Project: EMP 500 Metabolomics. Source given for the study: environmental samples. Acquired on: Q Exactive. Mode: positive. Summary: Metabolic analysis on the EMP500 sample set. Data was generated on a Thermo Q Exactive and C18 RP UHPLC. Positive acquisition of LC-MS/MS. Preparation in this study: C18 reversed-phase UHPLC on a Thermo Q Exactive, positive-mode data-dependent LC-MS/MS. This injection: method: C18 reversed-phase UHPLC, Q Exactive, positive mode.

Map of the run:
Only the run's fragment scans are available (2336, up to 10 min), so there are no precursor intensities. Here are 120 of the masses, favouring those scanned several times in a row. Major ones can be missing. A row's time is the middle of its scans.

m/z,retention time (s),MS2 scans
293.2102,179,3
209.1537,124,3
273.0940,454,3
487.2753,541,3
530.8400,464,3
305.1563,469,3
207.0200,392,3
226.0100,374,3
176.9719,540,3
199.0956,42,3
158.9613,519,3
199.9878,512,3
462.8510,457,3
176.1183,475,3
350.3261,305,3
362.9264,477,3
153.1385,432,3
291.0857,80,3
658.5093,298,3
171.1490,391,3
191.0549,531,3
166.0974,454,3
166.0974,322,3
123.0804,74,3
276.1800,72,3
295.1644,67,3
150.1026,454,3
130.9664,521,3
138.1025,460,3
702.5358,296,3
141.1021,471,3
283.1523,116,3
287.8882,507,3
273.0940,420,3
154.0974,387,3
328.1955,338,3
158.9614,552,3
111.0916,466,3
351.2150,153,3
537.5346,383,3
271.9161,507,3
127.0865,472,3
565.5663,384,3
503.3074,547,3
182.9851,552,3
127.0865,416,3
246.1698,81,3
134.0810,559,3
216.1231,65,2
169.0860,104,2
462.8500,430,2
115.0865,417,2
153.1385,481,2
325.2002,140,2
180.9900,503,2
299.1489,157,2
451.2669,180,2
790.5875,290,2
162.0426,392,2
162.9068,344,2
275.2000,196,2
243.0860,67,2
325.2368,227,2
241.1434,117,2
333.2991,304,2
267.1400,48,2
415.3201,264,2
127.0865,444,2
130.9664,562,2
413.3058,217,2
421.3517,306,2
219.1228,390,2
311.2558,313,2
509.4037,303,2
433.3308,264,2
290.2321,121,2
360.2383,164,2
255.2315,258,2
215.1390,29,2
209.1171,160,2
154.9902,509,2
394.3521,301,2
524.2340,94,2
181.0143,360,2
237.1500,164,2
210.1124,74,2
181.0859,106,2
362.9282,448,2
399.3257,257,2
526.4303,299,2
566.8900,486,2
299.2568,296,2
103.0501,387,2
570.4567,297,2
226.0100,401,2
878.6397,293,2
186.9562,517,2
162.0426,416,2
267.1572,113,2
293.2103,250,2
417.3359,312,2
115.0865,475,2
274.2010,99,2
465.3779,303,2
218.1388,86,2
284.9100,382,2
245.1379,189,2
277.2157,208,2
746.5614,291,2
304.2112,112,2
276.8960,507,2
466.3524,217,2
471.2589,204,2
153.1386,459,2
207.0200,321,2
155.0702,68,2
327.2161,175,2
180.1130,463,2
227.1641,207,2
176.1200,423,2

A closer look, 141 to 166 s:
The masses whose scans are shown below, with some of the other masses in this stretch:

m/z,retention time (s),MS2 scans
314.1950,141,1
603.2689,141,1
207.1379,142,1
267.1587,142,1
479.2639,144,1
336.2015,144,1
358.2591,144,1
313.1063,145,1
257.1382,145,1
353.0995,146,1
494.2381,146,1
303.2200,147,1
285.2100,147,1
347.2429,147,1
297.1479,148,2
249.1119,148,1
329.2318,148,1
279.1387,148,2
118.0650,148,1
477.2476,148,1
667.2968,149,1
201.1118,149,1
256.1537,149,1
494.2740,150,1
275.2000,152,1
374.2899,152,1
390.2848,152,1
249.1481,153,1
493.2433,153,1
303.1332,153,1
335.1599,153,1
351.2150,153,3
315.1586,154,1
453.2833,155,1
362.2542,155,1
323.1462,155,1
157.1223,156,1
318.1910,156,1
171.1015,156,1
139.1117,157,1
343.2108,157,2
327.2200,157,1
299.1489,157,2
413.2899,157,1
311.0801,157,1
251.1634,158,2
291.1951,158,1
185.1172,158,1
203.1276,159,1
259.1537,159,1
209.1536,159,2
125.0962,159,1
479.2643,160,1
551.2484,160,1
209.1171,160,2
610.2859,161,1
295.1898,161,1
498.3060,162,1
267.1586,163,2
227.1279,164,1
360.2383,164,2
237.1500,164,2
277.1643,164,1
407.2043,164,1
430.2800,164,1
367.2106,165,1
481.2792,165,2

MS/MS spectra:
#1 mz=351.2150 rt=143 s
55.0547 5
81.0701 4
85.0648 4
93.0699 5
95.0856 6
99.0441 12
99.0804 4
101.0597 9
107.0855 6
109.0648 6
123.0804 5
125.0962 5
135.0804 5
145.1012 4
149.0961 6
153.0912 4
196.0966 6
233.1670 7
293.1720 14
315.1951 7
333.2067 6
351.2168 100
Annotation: Composition C20H31O5+; not identified further. This scan alone may not settle the call. (p = 0.97).
Peak assignments:
  351.2168: C20H31O5+ precursor
  333.2067: C20H29O4+ (loss of H2O)
  315.1951: C20H27O3+ (loss of 2 H2O)
  153.0912: C9H13O2+ (loss of C11H18O3)
  149.0961: C10H13O+
  145.1012: C11H13+
  135.0804: C9H11O+
  125.0962: C8H13O+
  123.0804: C8H11O+
  109.0648: C7H9O+
  107.0855: C8H11+
  101.0597: C5H9O2+
  99.0804: C6H11O+
  99.0441: C5H7O2+
  95.0856: C7H11+
  93.0699: C7H9+
  85.0648: C5H9O+
  81.0701: C6H9+
  55.0547: C4H7+

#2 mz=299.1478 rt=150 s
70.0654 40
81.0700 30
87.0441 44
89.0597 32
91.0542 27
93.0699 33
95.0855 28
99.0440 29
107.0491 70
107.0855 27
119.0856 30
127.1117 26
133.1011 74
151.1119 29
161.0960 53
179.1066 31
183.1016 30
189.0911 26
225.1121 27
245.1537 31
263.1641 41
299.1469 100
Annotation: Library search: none. No confident formula. Losses from the precursor: C6H12O6 to 119.0856. Low-mass fragments fit 133.1011 C10H13+, 119.0856 C9H11+, 107.0855 C8H11+, 95.0855 C7H11+, 93.0699 C7H9+, 91.0542 C7H7+, 89.0597 C4H9O2+, 87.0441 C4H7O2+, 81.0700 C6H9+, 70.0654 C4H8N+. Often a marker: 91.0542 (benzyl or tropylium), 89.0597 (polyethylene glycol unit), 70.0654 (proline immonium); isomers are possible.

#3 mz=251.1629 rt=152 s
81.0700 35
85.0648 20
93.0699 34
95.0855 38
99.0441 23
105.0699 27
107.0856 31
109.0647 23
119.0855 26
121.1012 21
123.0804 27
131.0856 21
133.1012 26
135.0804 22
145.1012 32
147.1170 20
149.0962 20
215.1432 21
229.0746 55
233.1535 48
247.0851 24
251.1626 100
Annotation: Likely formula C15H22O3 ([M+H]+, ion C15H23O3+). (p = 0.76).
Peak assignments:
  251.1626: C15H23O3+ precursor
  233.1535: C15H21O2+ (loss of H2O)
  215.1432: C15H19O+ (loss of 2 H2O)
  149.0962: C10H13O+ (loss of C5H10O2)
  147.1170: C11H15+ (loss of C4H8O3)
  145.1012: C11H13+ (loss of C4H10O3)
  135.0804: C9H11O+ (loss of C6H12O2)
  133.1012: C10H13+ (loss of C5H10O3)
  131.0856: C10H11+ (loss of C5H12O3)
  123.0804: C8H11O+ (loss of C7H12O2)
  121.1012: C9H13+ (loss of C6H10O3)
  119.0855: C9H11+ (loss of C6H12O3)
  109.0647: C7H9O+ (loss of C8H14O2)
  107.0856: C8H11+ (loss of C7H12O3)
  105.0699: C8H9+ (loss of C7H14O3)
  99.0441: C5H7O2+ (loss of C10H16O)
  95.0855: C7H11+ (loss of C8H12O3)
  93.0699: C7H9+ (loss of C8H14O3)
  85.0648: C5H9O+ (loss of C10H14O2)
  81.0700: C6H9+ (loss of C9H14O3)

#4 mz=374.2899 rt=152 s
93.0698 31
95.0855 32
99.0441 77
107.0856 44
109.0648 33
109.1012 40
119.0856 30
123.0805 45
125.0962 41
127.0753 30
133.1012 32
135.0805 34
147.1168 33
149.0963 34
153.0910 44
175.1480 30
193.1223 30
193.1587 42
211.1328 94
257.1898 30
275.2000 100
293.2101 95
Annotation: Ion formula probably C20H40NO5+. This scan alone may not settle the call. (p = 0.68).
Peak assignments:
  293.2101: C18H29O3+
  275.2000: C18H27O2+
  257.1898: C18H25O+
  193.1587: C13H21O+
  193.1223: C12H17O2+
  175.1480: C13H19+
  153.0910: C9H13O2+
  149.0963: C10H13O+
  147.1168: C11H15+
  135.0805: C9H11O+
  133.1012: C10H13+
  127.0753: C7H11O2+
  125.0962: C8H13O+
  123.0805: C8H11O+
  119.0856: C9H11+
  109.1012: C8H13+
  109.0648: C7H9O+
  107.0856: C8H11+
  99.0441: C5H7O2+
  95.0855: C7H11+
  93.0698: C7H9+

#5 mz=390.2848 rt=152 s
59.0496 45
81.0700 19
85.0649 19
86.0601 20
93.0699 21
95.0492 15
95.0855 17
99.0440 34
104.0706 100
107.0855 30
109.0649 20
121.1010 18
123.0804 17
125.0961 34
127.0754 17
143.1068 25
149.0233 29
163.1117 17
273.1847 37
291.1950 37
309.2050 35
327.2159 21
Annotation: Ion formula probably C20H40NO6+. This spectrum alone may not be enough to confirm it. (p = 0.62).
Peak assignments:
  327.2159: C18H31O5+
  309.2050: C18H29O4+
  291.1950: C18H27O3+
  273.1847: C18H25O2+
  163.1117: C11H15O+
  149.0233: C8H5O3+
  143.1068: C8H15O2+
  127.0754: C7H11O2+
  125.0961: C8H13O+
  123.0804: C8H11O+
  121.1010: C9H13+
  109.0649: C7H9O+
  107.0855: C8H11+
  99.0440: C5H7O2+
  95.0855: C7H11+
  95.0492: C6H7O+
  93.0699: C7H9+
  85.0649: C5H9O+
  81.0700: C6H9+
  59.0496: C3H7O+

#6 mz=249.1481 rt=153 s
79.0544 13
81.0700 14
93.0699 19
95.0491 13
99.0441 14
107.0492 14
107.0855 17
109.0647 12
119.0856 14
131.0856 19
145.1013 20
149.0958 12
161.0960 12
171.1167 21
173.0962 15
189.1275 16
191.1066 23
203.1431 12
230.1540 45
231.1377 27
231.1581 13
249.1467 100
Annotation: Composition C15H21O3+; not identified further. This scan alone may not settle the call. (p = 0.98).
Peak assignments:
  249.1467: C15H21O3+ precursor
  231.1377: C15H19O2+ (loss of H2O)
  203.1431: C14H19O+ (loss of CH2O2)
  191.1066: C12H15O2+ (loss of C3H6O)
  189.1275: C13H17O+ (loss of C2H4O2)
  173.0962: C12H13O+ (loss of C3H8O2)
  171.1167: C13H15+ (loss of C2H6O3)
  161.0960: C11H13O+ (loss of C4H8O2)
  149.0958: C10H13O+ (loss of C5H8O2)
  145.1013: C11H13+ (loss of C4H8O3)
  131.0856: C10H11+ (loss of C5H10O3)
  119.0856: C9H11+ (loss of C6H10O3)
  109.0647: C7H9O+ (loss of C8H12O2)
  107.0855: C8H11+ (loss of C7H10O3)
  107.0492: C7H7O+ (loss of C8H14O2)
  99.0441: C5H7O2+ (loss of C10H14O)
  95.0491: C6H7O+ (loss of C9H14O2)
  93.0699: C7H9+ (loss of C8H12O3)
  81.0700: C6H9+ (loss of C9H12O3)
  79.0544: C6H7+ (loss of C9H14O3)

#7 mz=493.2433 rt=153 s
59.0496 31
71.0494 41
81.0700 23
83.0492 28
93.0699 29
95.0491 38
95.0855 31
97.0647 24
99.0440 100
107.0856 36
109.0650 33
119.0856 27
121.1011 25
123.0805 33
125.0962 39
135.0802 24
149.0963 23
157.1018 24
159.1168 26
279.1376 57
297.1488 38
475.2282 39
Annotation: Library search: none. No confident formula. Low-mass fragments fit 159.1168 C12H15+, 157.1018 C12H13+, 121.1011 C9H13+, 119.0856 C9H11+, 107.0856 C8H11+, 95.0855 C7H11+, 93.0699 C7H9+, 81.0700 C6H9+, 71.0494 C4H7O+, 59.0496 C3H7O+.

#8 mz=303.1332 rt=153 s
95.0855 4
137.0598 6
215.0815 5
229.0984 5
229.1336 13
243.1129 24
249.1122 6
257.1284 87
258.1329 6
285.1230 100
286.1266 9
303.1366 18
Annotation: Composition C16H19N2O4+; not identified further. (p = 1.00).
Peak assignments:
  303.1366: C16H19N2O4+ precursor
  285.1230: C16H17N2O3+ (loss of H2O)
  257.1284: C15H17N2O2+ (loss of CH2O2)
  249.1122: C14H17O4+ (loss of C2H2N2)
  243.1129: C14H15N2O2+ (loss of C2H4O2)
  229.1336: C14H17N2O+ (loss of C2H2O3)
  229.0984: C13H13N2O2+ (loss of C3H6O2)
  215.0815: C12H11N2O2+ (loss of C4H8O2)
  137.0598: C8H9O2+ (loss of C8H10N2O2)
  95.0855: C7H11+

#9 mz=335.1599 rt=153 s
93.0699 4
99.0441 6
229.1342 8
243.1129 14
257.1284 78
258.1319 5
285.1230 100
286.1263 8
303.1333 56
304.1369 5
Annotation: Likely formula C17H22N2O5 ([M+H]+, ion C17H23N2O5+). (p = 0.86).
Peak assignments:
  303.1333: C16H19N2O4+ (loss of CH4O)
  285.1230: C16H17N2O3+
  257.1284: C15H17N2O2+ (loss of C2H6O3)
  243.1129: C14H15N2O2+ (loss of C3H8O3)
  229.1342: C14H17N2O+ (loss of C3H6O4)
  99.0441: C5H7O2+
  93.0699: C7H9+

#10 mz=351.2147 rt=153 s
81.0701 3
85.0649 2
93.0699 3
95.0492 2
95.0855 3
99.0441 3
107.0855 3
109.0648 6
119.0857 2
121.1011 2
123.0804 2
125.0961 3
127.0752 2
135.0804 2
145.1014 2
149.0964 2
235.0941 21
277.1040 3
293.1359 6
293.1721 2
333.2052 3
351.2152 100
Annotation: Ion formula probably C18H32NaO5+. (p = 0.61).
Peak assignments:
  351.2152: C18H32NaO5+ precursor
  333.2052: C18H30NaO4+ (loss of H2O)
  293.1721: C15H26NaO4+ (loss of C3H6O)
  293.1359: C14H22NaO5+ (loss of C4H10)
  235.0941: C11H16NaO4+ (loss of C7H16O)
  149.0964: C10H13O+
  145.1014: C11H13+
  135.0804: C9H11O+
  127.0752: C7H11O2+
  125.0961: C8H13O+
  123.0804: C8H11O+
  121.1011: C9H13+
  119.0857: C9H11+
  109.0648: C7H9O+
  107.0855: C8H11+
  99.0441: C5H7O2+
  95.0855: C7H11+
  95.0492: C6H7O+
  93.0699: C7H9+
  85.0649: C5H9O+
  81.0701: C6H9+

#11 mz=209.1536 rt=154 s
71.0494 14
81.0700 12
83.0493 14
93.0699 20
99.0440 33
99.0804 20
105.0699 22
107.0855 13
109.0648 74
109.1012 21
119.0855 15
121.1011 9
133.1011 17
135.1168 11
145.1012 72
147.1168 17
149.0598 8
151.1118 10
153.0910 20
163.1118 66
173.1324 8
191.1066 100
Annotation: Likely formula C13H20O2 ([M+H]+, ion C13H21O2+). (p = 0.85).
Peak assignments:
  173.1324: C13H17+ (loss of 2 H2O)
  163.1118: C11H15O+ (loss of C2H6O)
  153.0910: C9H13O2+ (loss of C4H8)
  151.1118: C10H15O+ (loss of C3H6O)
  147.1168: C11H15+ (loss of C2H6O2)
  145.1012: C11H13+
  135.1168: C10H15+ (loss of C3H6O2)
  133.1011: C10H13+ (loss of C3H8O2)
  121.1011: C9H13+ (loss of C4H8O2)
  119.0855: C9H11+ (loss of C4H10O2)
  109.1012: C8H13+ (loss of C5H8O2)
  109.0648: C7H9O+ (loss of C6H12O)
  107.0855: C8H11+ (loss of C5H10O2)
  105.0699: C8H9+ (loss of C5H12O2)
  99.0804: C6H11O+ (loss of C7H10O)
  99.0440: C5H7O2+ (loss of C8H14)
  93.0699: C7H9+ (loss of C6H12O2)
  83.0493: C5H7O+ (loss of C8H14O)
  81.0700: C6H9+ (loss of C7H12O2)
  71.0494: C4H7O+ (loss of C9H14O)

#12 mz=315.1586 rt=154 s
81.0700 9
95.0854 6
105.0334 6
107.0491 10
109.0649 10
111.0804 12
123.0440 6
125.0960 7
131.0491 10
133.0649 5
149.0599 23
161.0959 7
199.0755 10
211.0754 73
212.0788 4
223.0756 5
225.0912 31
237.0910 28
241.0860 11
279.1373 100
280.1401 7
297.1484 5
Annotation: Composition C19H23O4+; not identified further. (p = 1.00).
Peak assignments:
  297.1484: C19H21O3+ (loss of H2O)
  279.1373: C19H19O2+ (loss of 2 H2O)
  241.0860: C15H13O3+ (loss of C4H10O)
  237.0910: C16H13O2+
  225.0912: C15H13O2+ (loss of C4H10O2)
  211.0754: C14H11O2+ (loss of C5H12O2)
  199.0755: C13H11O2+ (loss of C6H12O2)
  161.0959: C11H13O+ (loss of C8H10O3)
  149.0599: C9H9O2+ (loss of C10H14O2)
  133.0649: C9H9O+ (loss of C10H14O3)
  131.0491: C9H7O+ (loss of C10H16O3)
  125.0960: C8H13O+ (loss of C11H10O3)
  123.0440: C7H7O2+ (loss of C12H16O2)
  111.0804: C7H11O+
  109.0649: C7H9O+
  107.0491: C7H7O+
  105.0334: C7H5O+
  95.0854: C7H11+
  81.0700: C6H9+

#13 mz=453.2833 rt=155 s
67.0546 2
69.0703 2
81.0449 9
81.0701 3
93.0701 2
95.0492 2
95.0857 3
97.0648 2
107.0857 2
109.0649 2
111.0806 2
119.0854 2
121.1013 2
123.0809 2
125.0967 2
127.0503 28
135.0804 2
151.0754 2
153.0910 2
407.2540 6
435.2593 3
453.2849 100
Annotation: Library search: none. No confident formula. Low-mass fragments fit 125.0967 C8H13O+, 123.0809 C8H11O+, 121.1013 C9H13+, 119.0854 C9H11+, 107.0857 C8H11+, 95.0857 C7H11+, 93.0701 C7H9+, 81.0701 C6H9+, 81.0449 C4H5N2+, 69.0703 C5H9+, 67.0546 C5H7+.

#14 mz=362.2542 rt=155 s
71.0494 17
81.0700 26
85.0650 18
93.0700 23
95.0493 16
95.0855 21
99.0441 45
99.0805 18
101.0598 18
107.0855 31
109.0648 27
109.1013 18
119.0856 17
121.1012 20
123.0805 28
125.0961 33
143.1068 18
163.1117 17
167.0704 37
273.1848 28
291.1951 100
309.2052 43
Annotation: [M+NH4]+ of C18H32O6; a weak lead is delta14-9-PhytoF, CCC(O)C=CC(O)C1CC(O)C(CCCCCCCC(=O)O)O1 or something close to it. (p = 0.56).
Ranked candidates for C18H32O6 [M+NH4]+:
  delta14-9-PhytoF, CCC(O)C=CC(O)C1CC(O)C(CCCCCCCC(=O)O)O1 0.08
  FA 18:2+4O, CCC(O)C1CC(O)C(C=CC(O)CCCCCCCC(=O)O)O1 0.04
  delta10-13-PhytoF, CCC1OC(C(O)C=CC(O)CCCCCCCC(=O)O)CC1O 0.03
  not listed 0.85
Peak assignments:
  309.2052: C18H29O4+ (loss of 2 H2O + NH3)
  291.1951: C18H27O3+
  273.1848: C18H25O2+
  167.0704: C9H11O3+
  163.1117: C11H15O+
  143.1068: C8H15O2+
  125.0961: C8H13O+
  123.0805: C8H11O+
  121.1012: C9H13+
  119.0856: C9H11+
  109.1013: C8H13+
  109.0648: C7H9O+
  107.0855: C8H11+
  101.0598: C5H9O2+
  99.0805: C6H11O+
  99.0441: C5H7O2+
  95.0855: C7H11+
  95.0493: C6H7O+
  93.0700: C7H9+
  85.0650: C5H9O+
  81.0700: C6H9+
  71.0494: C4H7O+

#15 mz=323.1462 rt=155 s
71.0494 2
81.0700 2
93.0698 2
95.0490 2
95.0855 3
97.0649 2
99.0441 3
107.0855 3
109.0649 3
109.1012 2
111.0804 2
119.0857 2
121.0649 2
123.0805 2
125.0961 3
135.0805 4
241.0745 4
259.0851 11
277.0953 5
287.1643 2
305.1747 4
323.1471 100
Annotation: Ion formula probably C15H24NaO6+. Another ion of the same compound would help confirm this. (p = 0.72).
Peak assignments:
  323.1471: C15H24NaO6+ precursor
  135.0805: C9H11O+ (loss of C6H13NaO5)
  125.0961: C8H13O+ (loss of C7H11NaO5)
  123.0805: C8H11O+
  121.0649: C8H9O+
  119.0857: C9H11+
  111.0804: C7H11O+
  109.1012: C8H13+
  109.0649: C7H9O+
  107.0855: C8H11+
  99.0441: C5H7O2+
  97.0649: C6H9O+
  95.0855: C7H11+
  95.0490: C6H7O+
  93.0698: C7H9+
  81.0700: C6H9+
  71.0494: C4H7O+

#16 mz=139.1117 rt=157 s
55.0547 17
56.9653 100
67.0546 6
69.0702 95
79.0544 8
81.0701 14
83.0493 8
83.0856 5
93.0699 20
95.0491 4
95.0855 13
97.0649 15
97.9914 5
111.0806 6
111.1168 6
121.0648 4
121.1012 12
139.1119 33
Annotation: Composition C9H15O+; not identified further. May be an in-source fragment. (p = 1.00).
Peak assignments:
  139.1119: C9H15O+ precursor
  121.1012: C9H13+ (loss of H2O)
  111.1168: C8H15+ (loss of CO)
  111.0806: C7H11O+ (loss of C2H4)
  97.0649: C6H9O+ (loss of C3H6)
  95.0855: C7H11+ (loss of C2H4O)
  95.0491: C6H7O+ (loss of C3H8)
  93.0699: C7H9+ (loss of C2H6O)
  83.0856: C6H11+ (loss of C3H4O)
  83.0493: C5H7O+ (loss of C4H8)
  81.0701: C6H9+ (loss of C3H6O)
  79.0544: C6H7+ (loss of C3H8O)
  69.0702: C5H9+ (loss of C4H6O)
  67.0546: C5H7+ (loss of C4H8O)
  55.0547: C4H7+ (loss of C5H8O)

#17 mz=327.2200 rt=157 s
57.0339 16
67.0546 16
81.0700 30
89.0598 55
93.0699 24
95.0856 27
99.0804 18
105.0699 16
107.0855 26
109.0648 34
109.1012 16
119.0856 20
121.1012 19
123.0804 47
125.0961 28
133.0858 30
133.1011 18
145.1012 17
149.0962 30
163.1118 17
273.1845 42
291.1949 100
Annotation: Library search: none. No confident formula. Low-mass fragments fit 133.1011 C10H13+, 121.1012 C9H13+, 119.0856 C9H11+, 109.1012 C8H13+, 107.0855 C8H11+, 105.0699 C8H9+, 95.0856 C7H11+, 93.0699 C7H9+, 89.0598 C4H9O2+, 81.0700 C6H9+, 67.0546 C5H7+, 57.0339 C3H5O+. Often a marker: 89.0598 (polyethylene glycol unit); isomers are possible.

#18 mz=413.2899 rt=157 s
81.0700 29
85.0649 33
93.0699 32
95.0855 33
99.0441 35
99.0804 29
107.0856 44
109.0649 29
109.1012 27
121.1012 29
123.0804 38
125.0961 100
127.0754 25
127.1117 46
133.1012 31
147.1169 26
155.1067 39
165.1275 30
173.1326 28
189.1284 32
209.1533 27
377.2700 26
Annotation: Ion formula probably C23H41O6+. (p = 0.64).
Peak assignments:
  377.2700: C23H37O4+ (loss of 2 H2O)
  209.1533: C13H21O2+
  189.1284: C13H17O+
  173.1326: C13H17+
  165.1275: C11H17O+
  155.1067: C9H15O2+
  147.1169: C11H15+
  133.1012: C10H13+
  127.1117: C8H15O+
  127.0754: C7H11O2+
  125.0961: C8H13O+
  123.0804: C8H11O+
  121.1012: C9H13+
  109.1012: C8H13+
  109.0649: C7H9O+
  107.0856: C8H11+
  99.0804: C6H11O+
  99.0441: C5H7O2+
  95.0855: C7H11+
  93.0699: C7H9+
  85.0649: C5H9O+
  81.0700: C6H9+

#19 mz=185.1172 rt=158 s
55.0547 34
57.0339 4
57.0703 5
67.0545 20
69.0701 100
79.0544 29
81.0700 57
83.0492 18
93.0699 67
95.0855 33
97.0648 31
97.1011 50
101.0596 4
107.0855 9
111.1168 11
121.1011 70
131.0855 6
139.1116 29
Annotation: Likely formula C10H16O3 ([M+H]+, ion C10H17O3+). (p = 0.80).
Ranked candidates:
  Sebacic acid, O=C(O)CCCCCCCCC(=O)O as [M+H-H2O]+ 0.18
  oxacycloundecane-2,11-dione, O=C1CCCCCCCCC(=O)O1 as [M+H]+ 0.03
  not listed 0.79
Peak assignments:
  139.1116: C9H15O+ (loss of CH2O2)
  131.0855: C10H11+ (loss of 3 H2O)
  121.1011: C9H13+ (loss of CH2O2 + H2O)
  111.1168: C8H15+ (loss of C2H2O3)
  107.0855: C8H11+ (loss of C2H6O3)
  101.0596: C5H9O2+ (loss of C5H8O)
  97.1011: C7H13+ (loss of C3H4O3)
  97.0648: C6H9O+ (loss of C4H8O2)
  95.0855: C7H11+ (loss of C3H6O3)
  93.0699: C7H9+ (loss of C3H8O3)
  83.0492: C5H7O+ (loss of C5H10O2)
  81.0700: C6H9+ (loss of C4H8O3)
  79.0544: C6H7+ (loss of C4H10O3)
  69.0701: C5H9+ (loss of C5H8O3)
  67.0545: C5H7+ (loss of C5H10O3)
  57.0703: C4H9+ (loss of C6H8O3)
  57.0339: C3H5O+ (loss of C7H12O2)
  55.0547: C4H7+ (loss of C6H10O3)

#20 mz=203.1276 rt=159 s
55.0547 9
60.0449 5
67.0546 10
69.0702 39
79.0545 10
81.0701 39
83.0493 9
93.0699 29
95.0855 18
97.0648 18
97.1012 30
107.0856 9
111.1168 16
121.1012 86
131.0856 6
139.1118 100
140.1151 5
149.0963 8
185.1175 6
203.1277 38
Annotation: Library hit: Sebacic acid; C10H18O4; [M+H]+; O=C(O)CCCCCCCCC(=O)O. Class: Lipids and lipid-like molecules / Fatty Acyls.
Peak assignments:
  203.1277: C10H19O4+ precursor
  149.0963: C10H13O+ (loss of 3 H2O)
  139.1118: C9H15O+ (loss of CH2O2 + H2O)
  131.0856: C10H11+
  121.1012: C9H13+
  111.1168: C8H15+ (loss of C2H4O4)
  107.0856: C8H11+
  97.1012: C7H13+ (loss of C3H6O4)
  97.0648: C6H9O+ (loss of C4H10O3)
  95.0855: C7H11+ (loss of C3H8O4)
  93.0699: C7H9+
  83.0493: C5H7O+ (loss of C5H12O3)
  81.0701: C6H9+ (loss of C4H10O4)
  79.0545: C6H7+
  69.0702: C5H9+ (loss of C5H10O4)
  67.0546: C5H7+ (loss of C5H12O4)
  55.0547: C4H7+ (loss of C6H12O4)

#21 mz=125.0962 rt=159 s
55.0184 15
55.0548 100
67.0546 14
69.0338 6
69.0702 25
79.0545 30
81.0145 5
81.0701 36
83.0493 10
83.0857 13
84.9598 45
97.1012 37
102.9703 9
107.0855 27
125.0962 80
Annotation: Likely formula C8H12O ([M+H]+, ion C8H13O+). (p = 0.79).
Peak assignments:
  125.0962: C8H13O+ precursor
  107.0855: C8H11+ (loss of H2O)
  97.1012: C7H13+ (loss of CO)
  83.0857: C6H11+ (loss of C2H2O)
  83.0493: C5H7O+ (loss of C3H6)
  81.0701: C6H9+ (loss of C2H4O)
  79.0545: C6H7+ (loss of C2H6O)
  69.0702: C5H9+ (loss of C3H4O)
  69.0338: C4H5O+ (loss of C4H8)
  67.0546: C5H7+ (loss of C3H6O)
  55.0548: C4H7+ (loss of C4H6O)
  55.0184: C3H3O+ (loss of C5H10)

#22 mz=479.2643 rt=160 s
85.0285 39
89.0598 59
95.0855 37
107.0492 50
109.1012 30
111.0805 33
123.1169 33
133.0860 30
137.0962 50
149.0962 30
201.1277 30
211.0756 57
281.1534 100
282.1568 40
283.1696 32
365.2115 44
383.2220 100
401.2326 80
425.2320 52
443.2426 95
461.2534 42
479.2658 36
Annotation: Ion formula probably C26H39O8+. (p = 0.83).
Ranked candidates for C26H38O8 [M+H]+:
  C=C1CC2C(C)(CCC(=O)O)C(C(C)(C)O)CCC2(C)C2C(=O)OC(C)(C(=O)OC)C(=O)C12C 0.09
  C=C1CC2C(C)(CCC(=O)O)C(C(C)(C)O)CCC2(C)C2(C(=O)OC)C(=O)C(C)(O)C(=O)C12C 0.06
  not listed 0.85
Peak assignments:
  479.2658: C26H39O8+ precursor
  461.2534: C26H37O7+ (loss of H2O)
  443.2426: C26H35O6+ (loss of 2 H2O)
  425.2320: C26H33O5+ (loss of 3 H2O)
  401.2326: C24H33O5+ (loss of C2H6O3)
  383.2220: C24H31O4+
  365.2115: C24H29O3+
  283.1696: C19H23O2+ (loss of C7H16O6)
  211.0756: C14H11O2+
  201.1277: C14H17O+
  149.0962: C10H13O+
  137.0962: C9H13O+
  133.0860: C6H13O3+
  123.1169: C9H15+
  111.0805: C7H11O+
  109.1012: C8H13+
  107.0492: C7H7O+
  95.0855: C7H11+
  89.0598: C4H9O2+
  85.0285: C4H5O2+

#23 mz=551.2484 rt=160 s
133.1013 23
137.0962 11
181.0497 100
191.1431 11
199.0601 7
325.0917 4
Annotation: Likely formula C28H38O11 ([M+H]+, ion C28H39O11+). (p = 0.97). Class: Tannins.
Ranked candidates for C28H38O11 [M+H]+:
  COc1cc(C(=O)OCC2OC(OC(C)C=CC3C(C)=CC(=O)CC3(C)C)C(O)C(O)C2O)cc(OC)c1O (in silico) 0.22
  not listed 0.78
Peak assignments:
  325.0917: C15H17O8+
  199.0601: C9H11O5+
  191.1431: C13H19O+
  181.0497: C9H9O4+
  137.0962: C9H13O+
  133.1013: C10H13+

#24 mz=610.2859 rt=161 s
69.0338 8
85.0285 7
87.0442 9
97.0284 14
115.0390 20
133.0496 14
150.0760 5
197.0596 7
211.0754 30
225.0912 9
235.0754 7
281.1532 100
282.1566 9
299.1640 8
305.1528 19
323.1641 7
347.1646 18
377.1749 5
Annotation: [M+NH4]+ of C30H40O12; a weak lead is Aceroside III, OCC1(O)COC(OCC2OC(OC3CCCCc4ccc(O)c(c4)Oc4ccc(cc4)CC3)C(O)C(O)C2O)C1O or something close to it. (p = 0.52).
Ranked candidates for C30H40O12 [M+NH4]+:
  Aceroside III, OCC1(O)COC(OCC2OC(OC3CCCCc4ccc(O)c(c4)Oc4ccc(cc4)CC3)C(O)C(O)C2O)C1O 0.34
  OCC1(O)COC(OCC2OC(OC3CCCCc4ccc(O)c(c4)Oc4cccc(c4)CC3)C(O)C(O)C2O)C1O 0.13
  not listed 0.53
Peak assignments:
  323.1641: C21H23O3+
  305.1528: C21H21O2+
  299.1640: C19H23O3+
  281.1532: C19H21O2+
  235.0754: C16H11O2+
  225.0912: C15H13O2+
  211.0754: C14H11O2+
  197.0596: C13H9O2+
  150.0760: C5H12NO4+
  133.0496: C5H9O4+
  115.0390: C5H7O3+
  97.0284: C5H5O2+
  87.0442: C4H7O2+
  85.0285: C4H5O2+
  69.0338: C4H5O+

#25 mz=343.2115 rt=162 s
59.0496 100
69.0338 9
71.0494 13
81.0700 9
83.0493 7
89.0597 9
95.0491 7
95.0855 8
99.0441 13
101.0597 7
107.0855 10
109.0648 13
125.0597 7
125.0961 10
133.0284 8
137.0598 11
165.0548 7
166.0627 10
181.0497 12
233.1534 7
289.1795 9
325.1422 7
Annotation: Likely formula C18H30O6 ([M+H]+, ion C18H31O6+). This scan alone may not settle the call. (p = 0.75).
Peak assignments:
  289.1795: C18H25O3+ (loss of 3 H2O)
  233.1534: C15H21O2+
  181.0497: C9H9O4+
  165.0548: C9H9O3+
  137.0598: C8H9O2+
  133.0284: C8H5O2+
  125.0961: C8H13O+
  125.0597: C7H9O2+
  109.0648: C7H9O+
  107.0855: C8H11+
  101.0597: C5H9O2+
  99.0441: C5H7O2+
  95.0855: C7H11+
  95.0491: C6H7O+
  89.0597: C4H9O2+
  83.0493: C5H7O+
  81.0700: C6H9+
  71.0494: C4H7O+
  69.0338: C4H5O+
  59.0496: C3H7O+

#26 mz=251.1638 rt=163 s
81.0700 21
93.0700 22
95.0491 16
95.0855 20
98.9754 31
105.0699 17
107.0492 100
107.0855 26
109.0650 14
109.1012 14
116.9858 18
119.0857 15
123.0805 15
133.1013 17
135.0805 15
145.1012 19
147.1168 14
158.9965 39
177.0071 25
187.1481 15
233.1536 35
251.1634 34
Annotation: Likely formula C15H22O3 ([M+H]+, ion C15H23O3+). This scan alone may not settle the call. (p = 0.72).
Peak assignments:
  251.1634: C15H23O3+ precursor
  233.1536: C15H21O2+ (loss of H2O)
  187.1481: C14H19+ (loss of CH2O2 + H2O)
  147.1168: C11H15+ (loss of C4H8O3)
  145.1012: C11H13+ (loss of C4H10O3)
  135.0805: C9H11O+ (loss of C6H12O2)
  133.1013: C10H13+ (loss of C5H10O3)
  123.0805: C8H11O+ (loss of C7H12O2)
  119.0857: C9H11+ (loss of C6H12O3)
  109.1012: C8H13+ (loss of C7H10O3)
  109.0650: C7H9O+ (loss of C8H14O2)
  107.0855: C8H11+ (loss of C7H12O3)
  107.0492: C7H7O+ (loss of C8H16O2)
  105.0699: C8H9+ (loss of C7H14O3)
  95.0855: C7H11+ (loss of C8H12O3)
  95.0491: C6H7O+ (loss of C9H16O2)
  93.0700: C7H9+ (loss of C8H14O3)
  81.0700: C6H9+ (loss of C9H14O3)

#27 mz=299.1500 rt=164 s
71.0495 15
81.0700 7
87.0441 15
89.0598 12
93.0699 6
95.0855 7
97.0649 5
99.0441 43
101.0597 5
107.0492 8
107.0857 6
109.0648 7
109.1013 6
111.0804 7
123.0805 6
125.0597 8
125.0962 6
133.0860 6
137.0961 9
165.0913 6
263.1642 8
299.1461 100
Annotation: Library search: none. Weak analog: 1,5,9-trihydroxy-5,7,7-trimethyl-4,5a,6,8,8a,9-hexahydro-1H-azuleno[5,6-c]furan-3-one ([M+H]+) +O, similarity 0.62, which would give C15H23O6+. Ranked ion formulas (unconfirmed): C15H23O6+ 0.28. Losses from the precursor: C6H10O5 to 137.0961. Low-mass fragments fit 109.1013 C8H13+, 107.0857 C8H11+, 95.0855 C7H11+, 93.0699 C7H9+, 89.0598 C4H9O2+, 87.0441 C4H7O2+, 81.0700 C6H9+, 71.0495 C4H7O+. Often a marker: 89.0598 (polyethylene glycol unit); isomers are possible.

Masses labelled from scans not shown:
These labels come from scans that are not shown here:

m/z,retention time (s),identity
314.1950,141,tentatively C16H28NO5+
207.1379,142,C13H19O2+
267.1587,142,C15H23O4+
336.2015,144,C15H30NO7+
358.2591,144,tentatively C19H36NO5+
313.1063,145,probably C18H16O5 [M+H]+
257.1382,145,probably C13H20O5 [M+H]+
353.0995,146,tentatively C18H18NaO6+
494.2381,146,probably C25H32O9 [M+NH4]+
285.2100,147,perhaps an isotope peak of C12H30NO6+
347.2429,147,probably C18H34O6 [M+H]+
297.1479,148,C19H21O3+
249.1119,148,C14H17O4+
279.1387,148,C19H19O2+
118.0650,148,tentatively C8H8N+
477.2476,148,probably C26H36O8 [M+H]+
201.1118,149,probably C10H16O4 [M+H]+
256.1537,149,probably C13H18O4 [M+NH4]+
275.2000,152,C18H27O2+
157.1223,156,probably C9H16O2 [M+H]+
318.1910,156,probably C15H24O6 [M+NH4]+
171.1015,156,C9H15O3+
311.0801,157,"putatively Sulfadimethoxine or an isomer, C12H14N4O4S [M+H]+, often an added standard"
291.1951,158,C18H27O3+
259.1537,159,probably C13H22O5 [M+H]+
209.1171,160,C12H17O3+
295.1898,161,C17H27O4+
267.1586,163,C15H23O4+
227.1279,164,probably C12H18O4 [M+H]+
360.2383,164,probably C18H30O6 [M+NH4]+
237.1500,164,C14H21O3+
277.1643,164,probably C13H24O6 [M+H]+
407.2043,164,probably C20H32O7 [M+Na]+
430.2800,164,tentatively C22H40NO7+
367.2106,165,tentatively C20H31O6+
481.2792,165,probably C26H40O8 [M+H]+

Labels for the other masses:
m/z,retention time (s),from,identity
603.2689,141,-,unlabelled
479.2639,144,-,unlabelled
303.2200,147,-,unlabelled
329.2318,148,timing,probably [M+H-H2O]+ of the molecule that gives 347.2429 (C18H34O6)
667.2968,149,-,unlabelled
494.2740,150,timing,probably [M+NH4]+ of the molecule that gives 477.2476 (C26H36O8)
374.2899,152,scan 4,tentatively C20H40NO5+
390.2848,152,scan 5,tentatively C20H40NO6+
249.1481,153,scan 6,probably C15H21O3+
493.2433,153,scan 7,unlabelled
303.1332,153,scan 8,C16H19N2O4+
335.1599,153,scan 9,probably C17H22N2O5 [M+H]+
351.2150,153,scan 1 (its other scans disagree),probably C20H31O5+
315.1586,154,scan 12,C19H23O4+
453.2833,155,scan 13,unlabelled
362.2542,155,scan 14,"tentatively delta14-9-PhytoF or an isomer, C18H32O6 [M+NH4]+"
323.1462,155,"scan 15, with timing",probably [M+Na]+ of the molecule that gives 318.1910 (C15H24O6)
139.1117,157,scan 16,C9H15O+
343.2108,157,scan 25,probably C18H30O6 [M+H]+
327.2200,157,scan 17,unlabelled
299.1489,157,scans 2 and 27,unlabelled
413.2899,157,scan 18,tentatively C23H41O6+
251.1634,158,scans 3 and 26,probably C15H22O3 [M+H]+
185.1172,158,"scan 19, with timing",probably [M+H-H2O]+ of the molecule that gives 203.1276 (putatively Sebacic acid)
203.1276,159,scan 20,"putatively Sebacic acid, C10H18O4 [M+H]+"
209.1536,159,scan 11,probably C13H20O2 [M+H]+
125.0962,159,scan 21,probably C8H12O [M+H]+
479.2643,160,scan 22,tentatively C26H39O8+
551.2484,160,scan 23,probably C28H38O11 [M+H]+
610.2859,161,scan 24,"tentatively Aceroside III or an isomer, C30H40O12 [M+NH4]+"
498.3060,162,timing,probably [M+NH4]+ of the molecule that gives 481.2792 (C26H40O8)

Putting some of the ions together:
- At 147 s, 2 masses probably come from one molecule, C18H34O6: 347.2429 [M+H]+ and 329.2318 [M+H-H2O]+.
- At 148 s, 2 masses probably come from one molecule, C26H36O8: 477.2476 [M+H]+ and 494.2740 [M+NH4]+.
- At 156 s, 2 masses probably come from one molecule, C15H24O6: 318.1910 [M+NH4]+ and 323.1462 [M+Na]+.
- At 159 s, 2 masses probably come from one molecule, putatively Sebacic acid (C10H18O4): 203.1276 [M+H]+ and 185.1172 [M+H-H2O]+.
- At 165 s, 2 masses probably come from one molecule, C26H40O8: 481.2792 [M+H]+ and 498.3060 [M+NH4]+.